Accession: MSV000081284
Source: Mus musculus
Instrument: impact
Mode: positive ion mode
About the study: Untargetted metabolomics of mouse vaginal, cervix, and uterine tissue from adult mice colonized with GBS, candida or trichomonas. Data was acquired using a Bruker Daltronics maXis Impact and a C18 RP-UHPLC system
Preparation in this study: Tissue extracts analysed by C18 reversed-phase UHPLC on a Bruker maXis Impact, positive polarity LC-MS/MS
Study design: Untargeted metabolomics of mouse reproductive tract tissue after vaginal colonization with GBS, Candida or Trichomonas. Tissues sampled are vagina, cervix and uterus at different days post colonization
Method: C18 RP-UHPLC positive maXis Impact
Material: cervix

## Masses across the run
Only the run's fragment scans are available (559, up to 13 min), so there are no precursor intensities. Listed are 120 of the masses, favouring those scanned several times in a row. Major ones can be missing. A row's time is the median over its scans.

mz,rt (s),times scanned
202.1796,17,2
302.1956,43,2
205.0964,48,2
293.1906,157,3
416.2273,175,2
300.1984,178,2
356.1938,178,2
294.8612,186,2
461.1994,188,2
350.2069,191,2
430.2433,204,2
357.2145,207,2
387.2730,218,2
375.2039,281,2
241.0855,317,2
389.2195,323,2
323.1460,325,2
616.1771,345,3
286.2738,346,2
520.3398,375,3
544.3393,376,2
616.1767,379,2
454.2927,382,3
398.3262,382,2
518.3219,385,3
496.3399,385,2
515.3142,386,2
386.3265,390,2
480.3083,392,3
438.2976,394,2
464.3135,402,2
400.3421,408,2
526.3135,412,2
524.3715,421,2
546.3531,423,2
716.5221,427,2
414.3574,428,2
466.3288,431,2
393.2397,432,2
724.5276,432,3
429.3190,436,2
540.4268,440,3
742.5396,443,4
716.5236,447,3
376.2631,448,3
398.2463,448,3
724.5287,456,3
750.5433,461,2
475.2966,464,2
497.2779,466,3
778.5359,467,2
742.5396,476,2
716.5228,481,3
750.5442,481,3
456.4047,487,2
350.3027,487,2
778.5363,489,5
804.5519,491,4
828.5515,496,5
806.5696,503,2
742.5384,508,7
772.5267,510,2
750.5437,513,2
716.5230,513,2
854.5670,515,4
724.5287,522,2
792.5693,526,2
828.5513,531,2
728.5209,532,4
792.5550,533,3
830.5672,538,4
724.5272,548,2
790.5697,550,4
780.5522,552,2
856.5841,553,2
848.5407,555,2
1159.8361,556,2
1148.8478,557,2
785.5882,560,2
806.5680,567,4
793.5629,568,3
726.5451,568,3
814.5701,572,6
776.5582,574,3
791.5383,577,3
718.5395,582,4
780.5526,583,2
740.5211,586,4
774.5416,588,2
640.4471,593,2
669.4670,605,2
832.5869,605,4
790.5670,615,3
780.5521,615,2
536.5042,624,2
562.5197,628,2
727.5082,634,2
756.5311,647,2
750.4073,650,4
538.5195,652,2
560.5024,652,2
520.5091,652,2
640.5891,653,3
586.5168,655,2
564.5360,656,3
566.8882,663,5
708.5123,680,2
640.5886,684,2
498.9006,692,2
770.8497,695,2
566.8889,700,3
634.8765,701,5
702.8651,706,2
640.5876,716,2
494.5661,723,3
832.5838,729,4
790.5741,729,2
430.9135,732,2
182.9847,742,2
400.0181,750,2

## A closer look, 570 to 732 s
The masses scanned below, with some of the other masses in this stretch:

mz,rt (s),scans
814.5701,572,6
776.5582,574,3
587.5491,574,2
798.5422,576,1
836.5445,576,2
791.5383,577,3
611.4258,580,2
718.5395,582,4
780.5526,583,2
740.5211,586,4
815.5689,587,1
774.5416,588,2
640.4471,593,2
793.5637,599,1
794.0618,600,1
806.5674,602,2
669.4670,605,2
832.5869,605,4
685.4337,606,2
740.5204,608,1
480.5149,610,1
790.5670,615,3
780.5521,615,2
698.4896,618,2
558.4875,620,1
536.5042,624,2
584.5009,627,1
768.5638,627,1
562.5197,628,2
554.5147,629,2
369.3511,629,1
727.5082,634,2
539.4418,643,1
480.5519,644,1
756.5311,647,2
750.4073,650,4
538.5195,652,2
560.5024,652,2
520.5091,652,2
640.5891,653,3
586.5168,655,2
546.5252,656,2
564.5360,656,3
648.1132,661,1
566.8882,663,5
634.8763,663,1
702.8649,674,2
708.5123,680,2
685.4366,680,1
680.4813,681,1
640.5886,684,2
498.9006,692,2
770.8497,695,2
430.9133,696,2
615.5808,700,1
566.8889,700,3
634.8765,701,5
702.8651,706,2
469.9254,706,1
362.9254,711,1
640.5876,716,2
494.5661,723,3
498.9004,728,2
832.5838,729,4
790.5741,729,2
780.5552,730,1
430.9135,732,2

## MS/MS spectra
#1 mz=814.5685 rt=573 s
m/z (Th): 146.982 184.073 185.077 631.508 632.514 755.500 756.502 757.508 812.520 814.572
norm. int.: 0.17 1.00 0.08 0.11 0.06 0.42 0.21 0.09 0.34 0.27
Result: Best ion formula, uncertain: C46H82NNaO7P+. Another ion of the same compound would help confirm this.

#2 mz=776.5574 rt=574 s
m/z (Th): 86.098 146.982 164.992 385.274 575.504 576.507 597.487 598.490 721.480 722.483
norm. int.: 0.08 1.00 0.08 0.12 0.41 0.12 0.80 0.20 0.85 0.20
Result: Best ion formula, uncertain: C45H79NO7P+. Another ion of the same compound would help confirm this. Some main peaks are unassigned, so the spectrum may be mixed.

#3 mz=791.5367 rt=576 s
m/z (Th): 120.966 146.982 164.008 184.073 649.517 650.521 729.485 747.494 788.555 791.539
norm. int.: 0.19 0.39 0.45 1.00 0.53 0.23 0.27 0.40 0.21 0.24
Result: Best ion formula, uncertain: C45H77NO8P+. What was isolated is the M+1 isotope of that ion.

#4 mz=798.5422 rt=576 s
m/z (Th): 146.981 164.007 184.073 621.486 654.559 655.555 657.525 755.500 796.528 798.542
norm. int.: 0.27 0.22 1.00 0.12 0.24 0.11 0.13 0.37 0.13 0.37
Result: Losses from the precursor: C2H8NO4P to 657.525. Best ion formula, uncertain: C45H78NNaO7P+. The call may need more than this one scan.

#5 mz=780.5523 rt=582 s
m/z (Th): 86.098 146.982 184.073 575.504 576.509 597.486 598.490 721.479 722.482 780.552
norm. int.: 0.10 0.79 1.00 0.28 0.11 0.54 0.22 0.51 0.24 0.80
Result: Losses from the precursor: C3H9N to 721.479. Best ion formula, uncertain: C42H80NNaO8P+.

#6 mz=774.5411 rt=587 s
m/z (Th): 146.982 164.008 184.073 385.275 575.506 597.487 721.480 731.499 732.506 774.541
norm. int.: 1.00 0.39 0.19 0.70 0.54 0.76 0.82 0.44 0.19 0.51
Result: Best ion formula, uncertain: C45H77NO7P+. This scan alone may not settle the call.

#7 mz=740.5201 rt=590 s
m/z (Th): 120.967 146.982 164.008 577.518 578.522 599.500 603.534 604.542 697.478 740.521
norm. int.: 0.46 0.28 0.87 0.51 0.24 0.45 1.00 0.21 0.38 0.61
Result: Losses from the precursor: C2H8NO4P to 599.500. Best ion formula, uncertain: C39H76NNaO8P+.

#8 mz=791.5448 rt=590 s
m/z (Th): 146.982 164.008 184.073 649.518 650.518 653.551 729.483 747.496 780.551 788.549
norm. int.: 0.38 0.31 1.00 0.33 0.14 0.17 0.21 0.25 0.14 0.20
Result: Best ion formula, uncertain: C45H77NO8P+. What was isolated is the M+1 isotope of that ion.

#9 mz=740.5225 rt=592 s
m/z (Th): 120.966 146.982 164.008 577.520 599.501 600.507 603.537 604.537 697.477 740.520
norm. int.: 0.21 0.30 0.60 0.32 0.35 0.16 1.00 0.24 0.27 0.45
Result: Losses from the precursor: C2H8NO4P to 599.501. Best ion formula, uncertain: C41H75NO8P+. This scan alone may not settle the call.

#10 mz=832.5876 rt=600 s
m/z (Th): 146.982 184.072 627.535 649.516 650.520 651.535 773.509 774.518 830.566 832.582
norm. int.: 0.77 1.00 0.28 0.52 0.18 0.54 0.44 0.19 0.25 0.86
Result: Probably PC 40:7, C48H82NO8P, as [M+H]+. This scan alone may not settle the call.

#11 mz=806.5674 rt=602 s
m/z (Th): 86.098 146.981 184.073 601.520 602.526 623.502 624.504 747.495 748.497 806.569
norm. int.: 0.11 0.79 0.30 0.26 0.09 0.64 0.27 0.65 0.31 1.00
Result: Losses from the precursor: C3H9N to 747.495. Best ion formula, uncertain: C44H82NNaO8P+. Likely class: Glycerophospholipids.

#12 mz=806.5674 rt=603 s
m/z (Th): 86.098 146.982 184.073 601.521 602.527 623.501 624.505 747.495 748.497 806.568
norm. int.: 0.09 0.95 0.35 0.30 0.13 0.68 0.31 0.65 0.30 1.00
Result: Losses from the precursor: C3H9N to 747.495. Best ion formula, uncertain: C44H82NNaO8P+. Likely class: Glycerophospholipids.

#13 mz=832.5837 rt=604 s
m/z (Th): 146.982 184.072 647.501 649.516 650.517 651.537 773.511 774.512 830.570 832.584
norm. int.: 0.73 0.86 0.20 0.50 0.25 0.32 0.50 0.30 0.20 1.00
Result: Losses from the precursor: C3H9N to 773.511. Best ion formula, uncertain: C46H84NNaO8P+.

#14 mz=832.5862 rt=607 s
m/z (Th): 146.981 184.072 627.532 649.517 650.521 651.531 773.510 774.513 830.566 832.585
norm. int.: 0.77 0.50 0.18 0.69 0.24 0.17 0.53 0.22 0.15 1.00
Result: Losses from the precursor: C3H9N to 773.510. Best ion formula, uncertain: C46H84NNaO8P+. Likely class: Glycerophospholipids.

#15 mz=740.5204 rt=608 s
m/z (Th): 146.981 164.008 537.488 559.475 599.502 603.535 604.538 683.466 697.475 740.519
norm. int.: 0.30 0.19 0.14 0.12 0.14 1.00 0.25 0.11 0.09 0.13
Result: Losses from the precursor: C2H8NO4P to 599.502. Probably PE 36:4, C41H74NO8P, as [M+H]+. This scan alone may not settle the call.

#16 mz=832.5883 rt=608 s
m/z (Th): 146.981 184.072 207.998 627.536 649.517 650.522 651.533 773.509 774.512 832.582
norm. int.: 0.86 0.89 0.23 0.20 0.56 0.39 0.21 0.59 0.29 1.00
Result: Best ion formula, uncertain: C46H84NNaO8P+.

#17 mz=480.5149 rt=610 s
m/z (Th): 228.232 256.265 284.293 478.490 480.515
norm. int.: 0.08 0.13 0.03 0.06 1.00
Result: Ion formula C32H66NO+; adduct and structure open. This scan alone may not settle the call.

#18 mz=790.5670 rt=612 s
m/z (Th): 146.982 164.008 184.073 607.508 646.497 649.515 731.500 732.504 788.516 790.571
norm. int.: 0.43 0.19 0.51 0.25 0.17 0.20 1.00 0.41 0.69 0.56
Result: Best ion formula, uncertain: C44H82NNaO7P+.

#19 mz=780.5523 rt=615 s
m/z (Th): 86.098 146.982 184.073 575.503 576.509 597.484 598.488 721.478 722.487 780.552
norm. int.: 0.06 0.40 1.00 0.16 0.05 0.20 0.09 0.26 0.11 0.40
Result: Losses from the precursor: C3H9N to 721.478. Best ion formula, uncertain: C42H80NNaO8P+.

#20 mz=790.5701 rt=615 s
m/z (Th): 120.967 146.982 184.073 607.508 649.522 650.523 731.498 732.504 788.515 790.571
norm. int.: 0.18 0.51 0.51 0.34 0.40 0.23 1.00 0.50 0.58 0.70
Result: Losses from the precursor: C3H9N to 731.498. Best ion formula, uncertain: C44H82NNaO7P+. Likely class: Glycerophospholipids.

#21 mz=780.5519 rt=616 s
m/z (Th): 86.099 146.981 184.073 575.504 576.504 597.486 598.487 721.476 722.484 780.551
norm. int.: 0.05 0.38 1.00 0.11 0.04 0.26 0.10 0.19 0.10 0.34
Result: Losses from the precursor: C3H9N to 721.476. Best ion formula, uncertain: C42H80NNaO8P+. Likely class: Glycerophospholipids.

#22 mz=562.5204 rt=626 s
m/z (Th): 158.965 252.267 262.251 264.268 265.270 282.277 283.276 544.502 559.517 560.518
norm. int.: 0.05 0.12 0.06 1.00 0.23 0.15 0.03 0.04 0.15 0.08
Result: Best ion formula, uncertain: C36H68NO3+. The call may need more than this one scan.

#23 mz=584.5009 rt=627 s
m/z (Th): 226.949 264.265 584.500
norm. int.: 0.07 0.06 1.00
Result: Best ion formula, uncertain: C38H66NO3+. This scan alone may not settle the call.

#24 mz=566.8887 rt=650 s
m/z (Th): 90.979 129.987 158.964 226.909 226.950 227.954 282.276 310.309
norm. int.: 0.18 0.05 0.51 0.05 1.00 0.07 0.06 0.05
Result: Likely salt cluster ion.

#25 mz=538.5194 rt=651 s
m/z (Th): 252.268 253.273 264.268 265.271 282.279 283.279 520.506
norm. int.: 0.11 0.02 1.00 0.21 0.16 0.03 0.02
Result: Fragments are those of a ceramide. Mass fits Cer 18:1;O2/16:0, C34H67NO3, as [M+H]+.

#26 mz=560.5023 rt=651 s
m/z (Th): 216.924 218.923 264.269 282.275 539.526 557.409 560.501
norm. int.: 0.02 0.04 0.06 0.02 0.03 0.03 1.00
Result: Appears at about the same time as scan 25, and together they fit one molecule, C34H67NO3, as [M+H]+ there and [M+Na]+ here. That would make the ion C34H67NNaO3+.

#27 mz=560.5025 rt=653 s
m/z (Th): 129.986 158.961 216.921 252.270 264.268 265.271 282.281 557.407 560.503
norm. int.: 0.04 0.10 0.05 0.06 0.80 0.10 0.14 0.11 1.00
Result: Appears at about the same time as scan 25, and together they fit one molecule, C34H67NO3, as [M+H]+ there and [M+Na]+ here. Probably Cer 34:1;O2, C34H67NO3, as [M+Na]+. Another ion of the same compound would help confirm this.

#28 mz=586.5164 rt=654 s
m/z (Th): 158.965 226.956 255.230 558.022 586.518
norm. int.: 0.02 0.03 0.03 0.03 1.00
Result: Ion formula C36H69NNaO3+; adduct and structure open. Another ion of the same compound would help confirm this.

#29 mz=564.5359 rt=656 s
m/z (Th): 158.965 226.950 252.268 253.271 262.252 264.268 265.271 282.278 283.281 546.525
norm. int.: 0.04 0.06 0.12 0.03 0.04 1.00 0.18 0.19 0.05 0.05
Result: Lipid: Cer 18:1;O2/18:1 (C36H69NO3, [M+H]+).

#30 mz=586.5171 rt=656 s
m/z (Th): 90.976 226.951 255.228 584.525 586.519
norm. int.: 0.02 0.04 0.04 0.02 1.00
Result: Appears at about the same time as scan 29, and together they fit one molecule, C36H69NO3, as [M+H]+ there and [M+Na]+ here. That would make the ion C36H69NNaO3+.

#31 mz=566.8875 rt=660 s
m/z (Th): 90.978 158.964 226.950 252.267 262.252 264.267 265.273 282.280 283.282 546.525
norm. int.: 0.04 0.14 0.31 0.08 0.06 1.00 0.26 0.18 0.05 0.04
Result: Likely salt cluster ion. This scan alone may not settle the call.

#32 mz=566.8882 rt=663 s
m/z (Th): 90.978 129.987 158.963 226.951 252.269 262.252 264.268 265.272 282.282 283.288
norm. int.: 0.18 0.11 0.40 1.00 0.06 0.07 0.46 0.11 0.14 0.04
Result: Likely salt cluster ion.

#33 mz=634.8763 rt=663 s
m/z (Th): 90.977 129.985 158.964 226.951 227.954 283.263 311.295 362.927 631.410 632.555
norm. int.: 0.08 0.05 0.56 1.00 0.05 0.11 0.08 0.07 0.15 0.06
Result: Likely salt cluster ion.

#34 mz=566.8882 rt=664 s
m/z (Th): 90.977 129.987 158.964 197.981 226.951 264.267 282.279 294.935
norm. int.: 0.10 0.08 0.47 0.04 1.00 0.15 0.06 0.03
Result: Likely salt cluster ion.

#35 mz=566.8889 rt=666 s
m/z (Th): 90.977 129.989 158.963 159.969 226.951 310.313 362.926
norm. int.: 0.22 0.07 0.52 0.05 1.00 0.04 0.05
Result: Likely salt cluster ion.

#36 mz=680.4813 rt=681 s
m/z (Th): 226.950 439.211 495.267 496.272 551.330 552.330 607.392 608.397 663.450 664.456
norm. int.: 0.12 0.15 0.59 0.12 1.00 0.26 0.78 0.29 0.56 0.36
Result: [M+NH4]+ of C42H63O4P, probably Tris(2,4-di-tert-butylphenyl)phosphate, CC(C)(C)c1ccc(OP(=O)(Oc2ccc(C(C)(C)C)cc2C(C)(C)C)Oc2ccc(C(C)(C)C)cc2C(C)(C)C)c(C(C)(C)C)c1. Likely class: Organic phosphoric acids and derivatives.
Chance of each structure for C42H63O4P [M+NH4]+:
Tris(2,4-di-tert-butylphenyl)phosphate, CC(C)(C)c1ccc(OP(=O)(Oc2ccc(C(C)(C)C)cc2C(C)(C)C)Oc2ccc(C(C)(C)C)cc2C(C)(C)C)c(C(C)(C)C)c1 0.80
something else 0.20

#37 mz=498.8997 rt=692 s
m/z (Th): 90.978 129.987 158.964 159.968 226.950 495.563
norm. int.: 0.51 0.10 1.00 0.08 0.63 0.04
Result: Likely salt cluster ion.

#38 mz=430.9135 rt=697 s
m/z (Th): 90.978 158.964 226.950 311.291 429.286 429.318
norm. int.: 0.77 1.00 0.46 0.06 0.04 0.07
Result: Likely salt cluster ion.

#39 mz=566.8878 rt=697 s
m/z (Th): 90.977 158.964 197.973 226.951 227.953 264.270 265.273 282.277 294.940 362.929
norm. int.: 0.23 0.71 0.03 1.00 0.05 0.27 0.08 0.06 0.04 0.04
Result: Likely salt cluster ion.

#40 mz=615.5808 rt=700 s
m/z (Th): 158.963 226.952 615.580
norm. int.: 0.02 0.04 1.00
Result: Likely inorganic or metal-containing ion. This scan alone may not settle the call.

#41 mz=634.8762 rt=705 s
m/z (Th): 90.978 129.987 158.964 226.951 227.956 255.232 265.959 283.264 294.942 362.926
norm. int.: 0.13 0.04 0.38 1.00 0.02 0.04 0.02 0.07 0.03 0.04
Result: Likely salt cluster ion.

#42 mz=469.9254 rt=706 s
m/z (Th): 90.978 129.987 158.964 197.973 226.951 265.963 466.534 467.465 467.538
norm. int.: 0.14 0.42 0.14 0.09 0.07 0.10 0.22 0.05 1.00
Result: Likely inorganic or metal-containing ion.

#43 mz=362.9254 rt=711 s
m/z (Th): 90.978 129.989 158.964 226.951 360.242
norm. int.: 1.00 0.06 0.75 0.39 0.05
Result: Likely salt cluster ion.

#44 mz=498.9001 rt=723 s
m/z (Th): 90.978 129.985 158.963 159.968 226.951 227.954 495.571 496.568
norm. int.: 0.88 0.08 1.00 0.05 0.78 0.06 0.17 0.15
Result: Likely salt cluster ion.

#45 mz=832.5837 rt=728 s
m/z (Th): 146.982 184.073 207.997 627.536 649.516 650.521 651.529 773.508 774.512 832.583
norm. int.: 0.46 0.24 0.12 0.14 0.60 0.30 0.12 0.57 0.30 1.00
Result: Losses from the precursor: C3H9N to 773.508. Best ion formula, uncertain: C46H84NNaO8P+.

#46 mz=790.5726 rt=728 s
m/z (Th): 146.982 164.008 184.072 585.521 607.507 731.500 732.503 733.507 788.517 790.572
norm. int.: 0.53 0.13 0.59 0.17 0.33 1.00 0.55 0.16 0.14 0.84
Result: Losses from the precursor: C3H9N to 731.500. Best ion formula, uncertain: C44H82NNaO7P+. Likely class: Glycerophospholipids.

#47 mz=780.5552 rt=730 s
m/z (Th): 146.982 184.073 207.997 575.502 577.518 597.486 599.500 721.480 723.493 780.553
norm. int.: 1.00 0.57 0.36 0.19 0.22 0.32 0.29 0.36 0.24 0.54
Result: Losses from the precursor: C3H9N to 721.480. Likely formula C42H80NO8P ([M+Na]+, ion C42H80NNaO8P+).

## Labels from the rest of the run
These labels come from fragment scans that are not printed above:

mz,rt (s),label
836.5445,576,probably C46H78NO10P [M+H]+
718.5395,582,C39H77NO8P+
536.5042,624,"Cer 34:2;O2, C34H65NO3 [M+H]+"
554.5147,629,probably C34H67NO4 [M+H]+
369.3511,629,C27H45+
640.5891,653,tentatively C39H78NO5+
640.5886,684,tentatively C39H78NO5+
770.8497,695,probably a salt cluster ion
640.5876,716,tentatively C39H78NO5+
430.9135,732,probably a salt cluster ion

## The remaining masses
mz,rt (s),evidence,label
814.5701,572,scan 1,tentatively C46H82NNaO7P+
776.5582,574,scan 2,tentatively C45H79NO7P+ (the spectrum may be mixed)
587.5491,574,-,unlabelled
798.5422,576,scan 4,tentatively C45H78NNaO7P+
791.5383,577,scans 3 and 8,perhaps an isotope peak of C45H77NO8P+
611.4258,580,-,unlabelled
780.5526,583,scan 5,tentatively C42H80NNaO8P+
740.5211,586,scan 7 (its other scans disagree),tentatively C39H76NNaO8P+
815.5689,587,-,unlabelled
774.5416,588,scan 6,tentatively C45H77NO7P+
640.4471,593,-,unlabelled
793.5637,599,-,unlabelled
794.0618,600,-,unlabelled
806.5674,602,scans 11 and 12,tentatively C44H82NNaO8P+
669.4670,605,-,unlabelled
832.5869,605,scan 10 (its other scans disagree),"likely PC 40:7, C48H82NO8P [M+H]+"
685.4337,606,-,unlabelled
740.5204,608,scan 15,"likely PE 36:4, C41H74NO8P [M+H]+"
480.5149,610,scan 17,probably C32H66NO+
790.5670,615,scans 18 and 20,tentatively C44H82NNaO7P+
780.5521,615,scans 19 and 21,tentatively C42H80NNaO8P+
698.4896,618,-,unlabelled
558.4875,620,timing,probably [M+Na]+ of the molecule that gives 536.5042 (Cer 34:2;O2)
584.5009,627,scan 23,tentatively C38H66NO3+
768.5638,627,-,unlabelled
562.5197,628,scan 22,tentatively C36H68NO3+
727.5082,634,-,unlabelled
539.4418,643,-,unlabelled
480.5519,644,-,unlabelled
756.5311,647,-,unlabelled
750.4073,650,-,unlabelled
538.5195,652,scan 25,"Cer 18:1;O2/16:0, C34H67NO3 [M+H]+"
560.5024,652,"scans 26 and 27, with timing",probably [M+Na]+ of the molecule that gives 538.5195 (Cer 18:1;O2/16:0)
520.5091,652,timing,probably [M+H-H2O]+ of the molecule that gives 538.5195 (Cer 18:1;O2/16:0)
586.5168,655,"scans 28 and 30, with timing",probably [M+Na]+ of the molecule that gives 564.5360 (Cer 18:1;O2/18:1)
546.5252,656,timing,probably [M+H-H2O]+ of the molecule that gives 564.5360 (Cer 18:1;O2/18:1)
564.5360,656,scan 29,"Cer 18:1;O2/18:1, C36H69NO3 [M+H]+"
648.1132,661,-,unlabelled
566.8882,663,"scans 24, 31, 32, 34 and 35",probably a salt cluster ion
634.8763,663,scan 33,probably a salt cluster ion
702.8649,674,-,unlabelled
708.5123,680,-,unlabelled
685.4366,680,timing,"probably [M+Na]+ of the molecule that gives 680.4813 (likely Tris(2,4-di-tert-butylphenyl)phosphate), usually a lab contaminant"
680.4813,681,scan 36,"likely Tris(2,4-di-tert-butylphenyl)phosphate, C42H63O4P [M+NH4]+, usually a lab contaminant"
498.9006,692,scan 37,probably a salt cluster ion
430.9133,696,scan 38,probably a salt cluster ion
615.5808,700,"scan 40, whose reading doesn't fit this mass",unlabelled
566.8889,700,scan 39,probably a salt cluster ion
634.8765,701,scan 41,probably a salt cluster ion
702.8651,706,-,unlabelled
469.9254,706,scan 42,probably an inorganic or metal-containing ion
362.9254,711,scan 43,probably a salt cluster ion
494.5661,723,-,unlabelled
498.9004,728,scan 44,probably a salt cluster ion
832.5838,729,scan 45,tentatively C46H84NNaO8P+
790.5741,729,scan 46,tentatively C44H82NNaO7P+
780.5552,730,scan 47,probably C42H80NO8P [M+Na]+

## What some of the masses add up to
- At 624 s, 2 masses probably come from one molecule, Cer 34:2;O2 (C34H65NO3): 536.5042 [M+H]+ and 558.4875 [M+Na]+.
- At 652 s, 3 masses probably come from one molecule, Cer 18:1;O2/16:0 (C34H67NO3): 538.5195 [M+H]+, 560.5024 [M+Na]+ and 520.5091 [M+H-H2O]+.
- At 656 s, 3 masses probably come from one molecule, Cer 18:1;O2/18:1 (C36H69NO3): 564.5360 [M+H]+, 586.5168 [M+Na]+ and 546.5252 [M+H-H2O]+.
- At 681 s, 2 masses probably come from one molecule, likely Tris(2,4-di-tert-butylphenyl)phosphate (C42H63O4P), usually a lab contaminant: 680.4813 [M+NH4]+ and 685.4366 [M+Na]+.